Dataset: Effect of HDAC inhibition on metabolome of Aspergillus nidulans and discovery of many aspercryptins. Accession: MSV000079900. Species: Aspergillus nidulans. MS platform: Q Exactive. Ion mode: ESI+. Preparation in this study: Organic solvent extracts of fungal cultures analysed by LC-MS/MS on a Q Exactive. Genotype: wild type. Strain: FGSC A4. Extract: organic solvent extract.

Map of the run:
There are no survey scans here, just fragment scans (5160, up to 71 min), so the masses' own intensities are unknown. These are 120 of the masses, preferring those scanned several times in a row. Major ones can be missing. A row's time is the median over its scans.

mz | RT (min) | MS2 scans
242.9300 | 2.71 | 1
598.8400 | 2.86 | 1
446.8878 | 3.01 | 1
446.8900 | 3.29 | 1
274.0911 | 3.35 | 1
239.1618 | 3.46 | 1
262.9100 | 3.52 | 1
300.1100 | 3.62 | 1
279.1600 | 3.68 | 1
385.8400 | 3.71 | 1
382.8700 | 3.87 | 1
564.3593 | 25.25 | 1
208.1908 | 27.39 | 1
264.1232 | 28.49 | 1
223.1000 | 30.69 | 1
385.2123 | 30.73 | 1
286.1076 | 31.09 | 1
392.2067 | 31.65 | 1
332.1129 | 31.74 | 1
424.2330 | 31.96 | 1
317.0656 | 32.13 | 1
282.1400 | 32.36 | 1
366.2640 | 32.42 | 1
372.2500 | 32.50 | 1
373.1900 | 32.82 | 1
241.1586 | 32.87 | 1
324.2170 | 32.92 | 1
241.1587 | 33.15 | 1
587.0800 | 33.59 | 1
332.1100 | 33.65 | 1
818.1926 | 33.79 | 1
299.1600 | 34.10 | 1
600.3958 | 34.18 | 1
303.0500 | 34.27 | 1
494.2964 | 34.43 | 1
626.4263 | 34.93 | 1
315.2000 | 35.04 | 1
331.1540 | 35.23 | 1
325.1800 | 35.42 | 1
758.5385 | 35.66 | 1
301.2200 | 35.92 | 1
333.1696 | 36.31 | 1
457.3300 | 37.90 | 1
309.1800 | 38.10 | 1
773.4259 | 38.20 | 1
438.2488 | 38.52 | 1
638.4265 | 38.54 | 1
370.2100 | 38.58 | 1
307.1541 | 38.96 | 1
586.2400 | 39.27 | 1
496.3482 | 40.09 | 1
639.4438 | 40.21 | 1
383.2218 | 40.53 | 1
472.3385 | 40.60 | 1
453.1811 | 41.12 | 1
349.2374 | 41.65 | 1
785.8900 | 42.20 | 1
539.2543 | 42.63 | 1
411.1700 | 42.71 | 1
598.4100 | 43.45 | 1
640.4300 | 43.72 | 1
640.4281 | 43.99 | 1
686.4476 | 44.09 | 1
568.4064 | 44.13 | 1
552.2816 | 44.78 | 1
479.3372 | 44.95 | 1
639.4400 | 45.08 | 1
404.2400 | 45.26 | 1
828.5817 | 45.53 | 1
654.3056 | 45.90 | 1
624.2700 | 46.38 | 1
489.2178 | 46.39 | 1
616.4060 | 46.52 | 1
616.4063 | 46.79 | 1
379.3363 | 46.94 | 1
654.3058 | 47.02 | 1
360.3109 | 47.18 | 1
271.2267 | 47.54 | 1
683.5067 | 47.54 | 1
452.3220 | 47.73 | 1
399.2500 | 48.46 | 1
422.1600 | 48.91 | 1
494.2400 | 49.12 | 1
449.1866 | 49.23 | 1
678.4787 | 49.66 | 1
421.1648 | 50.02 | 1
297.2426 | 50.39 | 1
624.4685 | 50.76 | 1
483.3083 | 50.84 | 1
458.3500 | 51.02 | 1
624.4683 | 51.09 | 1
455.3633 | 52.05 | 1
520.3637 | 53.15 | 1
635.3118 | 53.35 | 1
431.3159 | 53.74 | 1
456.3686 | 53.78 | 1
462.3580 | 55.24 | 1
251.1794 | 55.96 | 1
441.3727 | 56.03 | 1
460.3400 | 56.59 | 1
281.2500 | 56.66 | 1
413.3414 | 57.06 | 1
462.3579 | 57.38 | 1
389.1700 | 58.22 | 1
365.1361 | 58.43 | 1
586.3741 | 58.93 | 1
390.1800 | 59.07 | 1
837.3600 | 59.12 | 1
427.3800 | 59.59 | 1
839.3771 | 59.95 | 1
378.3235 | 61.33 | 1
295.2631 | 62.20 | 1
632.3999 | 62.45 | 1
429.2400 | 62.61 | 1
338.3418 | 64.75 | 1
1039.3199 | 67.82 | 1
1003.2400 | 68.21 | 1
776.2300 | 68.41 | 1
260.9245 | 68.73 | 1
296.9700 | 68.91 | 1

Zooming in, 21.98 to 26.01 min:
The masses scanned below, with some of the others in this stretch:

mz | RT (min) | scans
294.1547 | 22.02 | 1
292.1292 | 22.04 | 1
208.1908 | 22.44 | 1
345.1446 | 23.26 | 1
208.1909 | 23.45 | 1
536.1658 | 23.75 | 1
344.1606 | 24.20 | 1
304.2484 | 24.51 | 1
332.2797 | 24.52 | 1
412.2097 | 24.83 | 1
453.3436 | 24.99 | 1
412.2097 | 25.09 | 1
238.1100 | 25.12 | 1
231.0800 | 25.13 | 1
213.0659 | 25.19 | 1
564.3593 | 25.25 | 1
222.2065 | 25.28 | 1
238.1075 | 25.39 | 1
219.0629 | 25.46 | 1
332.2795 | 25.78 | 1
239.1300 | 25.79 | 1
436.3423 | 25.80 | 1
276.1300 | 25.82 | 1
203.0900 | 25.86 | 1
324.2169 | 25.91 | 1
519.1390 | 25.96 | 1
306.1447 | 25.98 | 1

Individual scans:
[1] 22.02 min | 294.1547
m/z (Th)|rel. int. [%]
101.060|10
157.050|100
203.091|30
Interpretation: Losses from the precursor: C3H9NO2 to 203.091. Assigned product ions: 203.091 C9H15O5+, 157.050 C7H9O4+, 101.060 C5H9O2+. Likely Triethyl citrate, CCOC(=O)CC(O)(CC(=O)OCC)C(=O)OCC or a close isomer (C12H20O7, [M+NH4]+). Class: Carboxylic acids and derivatives.
Chance of each structure for C12H20O7 [M+NH4]+:
Triethyl citrate, CCOC(=O)CC(O)(CC(=O)OCC)C(=O)OCC 0.42
other 0.58

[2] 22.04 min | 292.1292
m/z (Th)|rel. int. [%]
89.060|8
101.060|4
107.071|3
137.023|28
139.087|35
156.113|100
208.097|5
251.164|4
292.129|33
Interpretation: Peaks explained: 208.097 C11H14NO3+, 156.113 C7H14N3O+, 139.087 C7H11N2O+, 137.023 C7H5O3+. Ion formula probably C14H18N3O4+.

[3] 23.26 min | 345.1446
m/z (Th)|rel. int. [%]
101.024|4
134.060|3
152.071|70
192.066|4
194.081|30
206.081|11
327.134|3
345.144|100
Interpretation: Peaks explained: 206.081 C11H12NO3+, 194.081 C10H12NO3+, 192.066 C10H10NO3+, 152.071 C8H10NO2+. Composition C18H21N2O5+; not identified further.

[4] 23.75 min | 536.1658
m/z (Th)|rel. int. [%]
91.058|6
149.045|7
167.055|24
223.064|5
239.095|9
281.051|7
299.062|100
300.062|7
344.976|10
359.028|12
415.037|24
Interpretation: Reads as siloxane background ion.

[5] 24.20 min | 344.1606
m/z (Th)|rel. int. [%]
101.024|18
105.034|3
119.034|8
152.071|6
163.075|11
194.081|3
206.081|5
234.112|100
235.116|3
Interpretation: Ion formula probably C18H22N3O4+.

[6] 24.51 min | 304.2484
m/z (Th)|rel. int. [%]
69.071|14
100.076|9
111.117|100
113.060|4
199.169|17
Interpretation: Assigned ions: 199.169 C12H23O2+, 111.117 C8H15+. Composition C16H34NO4+; not identified further.

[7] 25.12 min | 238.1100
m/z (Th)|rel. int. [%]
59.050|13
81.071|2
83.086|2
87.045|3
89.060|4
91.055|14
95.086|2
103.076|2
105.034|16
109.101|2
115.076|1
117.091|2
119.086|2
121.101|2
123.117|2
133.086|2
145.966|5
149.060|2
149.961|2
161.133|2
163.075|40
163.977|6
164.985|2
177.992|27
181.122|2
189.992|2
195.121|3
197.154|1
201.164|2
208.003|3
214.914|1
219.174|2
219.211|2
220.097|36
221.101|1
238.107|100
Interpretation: Small ions: 117.091 C6H13O2+, 91.055 C7H7+, 89.060 C4H9O2+, 87.045 C4H7O2+, 59.050 C3H7O+. Commonly read as 91.055 (benzyl or tropylium), though other structures fit.

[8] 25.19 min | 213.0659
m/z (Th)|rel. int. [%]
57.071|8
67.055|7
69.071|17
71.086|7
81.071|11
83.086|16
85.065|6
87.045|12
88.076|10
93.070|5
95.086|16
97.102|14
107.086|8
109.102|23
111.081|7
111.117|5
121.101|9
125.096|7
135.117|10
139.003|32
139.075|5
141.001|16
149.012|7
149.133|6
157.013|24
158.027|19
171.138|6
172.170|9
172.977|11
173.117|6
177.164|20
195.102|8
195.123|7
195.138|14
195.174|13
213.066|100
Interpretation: Small ions: 121.101 C9H13+, 88.076 C4H10NO+, 87.045 C4H7O2+, 81.071 C6H9+, 67.055 C5H7+.

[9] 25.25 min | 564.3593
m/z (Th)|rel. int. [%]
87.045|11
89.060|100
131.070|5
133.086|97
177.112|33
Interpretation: Peaks explained: 177.112 C8H17O4+, 133.086 C6H13O3+, 131.070 C6H11O3+, 89.060 C4H9O2+, 87.045 C4H7O2+. Tentative: dodecaethylene glycol (C24H50O13, [M+NH4]+), OCCOCCOCCOCCOCCOCCOCCOCCOCCOCCOCCOCCO, or a close isomer.

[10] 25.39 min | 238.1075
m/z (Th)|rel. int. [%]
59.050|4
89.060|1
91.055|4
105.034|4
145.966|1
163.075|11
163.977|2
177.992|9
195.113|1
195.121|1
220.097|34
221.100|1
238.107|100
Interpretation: Fragment formulas: 220.097 C12H14NO3+, 163.075 C10H11O2+, 105.034 C7H5O+, 91.055 C7H7+. Composition C12H16NO4+; not identified further.

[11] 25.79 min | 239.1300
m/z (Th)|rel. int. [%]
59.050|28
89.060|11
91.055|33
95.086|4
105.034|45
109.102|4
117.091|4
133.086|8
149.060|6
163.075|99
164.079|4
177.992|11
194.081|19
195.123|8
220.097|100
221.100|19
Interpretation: Small ions: 133.086 C6H13O3+, 91.055 C7H7+, 89.060 C4H9O2+, 59.050 C3H7O+. Commonly read as 91.055 (benzyl or tropylium), though other structures fit.

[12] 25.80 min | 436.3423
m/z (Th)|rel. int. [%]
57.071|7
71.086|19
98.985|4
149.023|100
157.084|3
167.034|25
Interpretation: Peaks explained: 167.034 C8H7O4+, 149.023 C8H5O3+. C26H46NO4+; most likely C26H42O4 as [M+NH4]+. No structure assigned.
Chance of each structure for C26H42O4 [M+NH4]+:
Dinonyl phthalate, CCCCCCCCCOC(=O)c1ccccc1C(=O)OCCCCCCCCC 0.11
Octyl decyl phthalate, CCCCCCCCCCOC(=O)c1ccccc1C(=O)OCCCCCCCC 0.05
1-O-heptyl 2-O-undecyl benzene-1,2-dicarboxylate, CCCCCCCCCCCOC(=O)c1ccccc1C(=O)OCCCCCCC 0.04
bis(2-ethylheptyl) benzene-1,2-dicarboxylate, CCCCCC(CC)COC(=O)c1ccccc1C(=O)OCC(CC)CCCCC 0.03
other 0.77

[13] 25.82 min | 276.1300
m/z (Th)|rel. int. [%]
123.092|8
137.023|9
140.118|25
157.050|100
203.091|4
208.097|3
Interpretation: Small ions: 140.118 C7H14N3+.

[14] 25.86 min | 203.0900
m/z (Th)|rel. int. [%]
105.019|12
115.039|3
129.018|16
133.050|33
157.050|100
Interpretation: Losses from the precursor: C2H6O to 157.050. Small ions: 105.019 C3H5O4+.

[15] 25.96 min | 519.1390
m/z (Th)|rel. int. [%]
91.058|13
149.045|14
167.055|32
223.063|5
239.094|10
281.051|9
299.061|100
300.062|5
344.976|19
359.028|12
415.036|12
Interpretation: Reads as siloxane background ion.

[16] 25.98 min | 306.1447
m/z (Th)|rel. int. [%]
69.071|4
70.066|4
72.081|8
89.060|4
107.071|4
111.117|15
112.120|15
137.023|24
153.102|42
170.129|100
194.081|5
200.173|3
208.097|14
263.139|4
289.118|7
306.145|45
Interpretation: Assigned product ions: 208.097 C11H14NO3+, 170.129 C8H16N3O+, 153.102 C8H13N2O+, 137.023 C7H5O3+, 111.117 C8H15+, 72.081 C4H10N+. C15H20N3O4+; most likely C15H19N3O4 as [M+H]+. No structure assigned.

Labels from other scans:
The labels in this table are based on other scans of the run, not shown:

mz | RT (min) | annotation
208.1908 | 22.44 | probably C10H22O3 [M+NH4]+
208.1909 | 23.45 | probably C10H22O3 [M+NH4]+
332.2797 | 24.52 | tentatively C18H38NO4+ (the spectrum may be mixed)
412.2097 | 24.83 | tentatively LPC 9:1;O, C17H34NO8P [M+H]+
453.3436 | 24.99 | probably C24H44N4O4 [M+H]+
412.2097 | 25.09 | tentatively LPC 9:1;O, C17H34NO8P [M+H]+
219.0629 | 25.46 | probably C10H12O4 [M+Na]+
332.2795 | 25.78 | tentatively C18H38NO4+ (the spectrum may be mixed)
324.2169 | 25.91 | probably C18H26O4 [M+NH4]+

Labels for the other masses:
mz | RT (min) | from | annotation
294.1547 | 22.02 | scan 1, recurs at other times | likely Triethyl citrate or an isomer, C12H20O7 [M+NH4]+, usually a lab contaminant (perhaps background, or a peak's tail)
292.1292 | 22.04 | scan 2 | tentatively C14H18N3O4+
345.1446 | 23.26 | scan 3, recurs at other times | C18H21N2O5+ (perhaps background, or a peak's tail)
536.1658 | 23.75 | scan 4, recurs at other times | probably a siloxane background ion (perhaps background, or a peak's tail)
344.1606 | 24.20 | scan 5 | tentatively C18H22N3O4+
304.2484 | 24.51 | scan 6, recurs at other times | C16H34NO4+ (perhaps background, or a peak's tail)
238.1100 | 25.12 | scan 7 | unknown
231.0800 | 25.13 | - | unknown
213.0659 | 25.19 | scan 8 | unknown
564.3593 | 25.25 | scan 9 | tentatively dodecaethylene glycol or an isomer, C24H50O13 [M+NH4]+, usually a lab contaminant
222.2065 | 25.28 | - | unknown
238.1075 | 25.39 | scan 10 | C12H16NO4+
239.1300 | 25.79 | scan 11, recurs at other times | unknown (perhaps background, or a peak's tail)
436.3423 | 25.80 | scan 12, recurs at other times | probably C26H42O4 [M+NH4]+ (perhaps background, or a peak's tail)
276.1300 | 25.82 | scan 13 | unknown
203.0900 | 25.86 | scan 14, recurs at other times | unknown (perhaps background, or a peak's tail)
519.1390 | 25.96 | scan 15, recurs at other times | probably a siloxane background ion (perhaps background, or a peak's tail)
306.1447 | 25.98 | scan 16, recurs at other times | probably C15H19N3O4 [M+H]+ (perhaps background, or a peak's tail)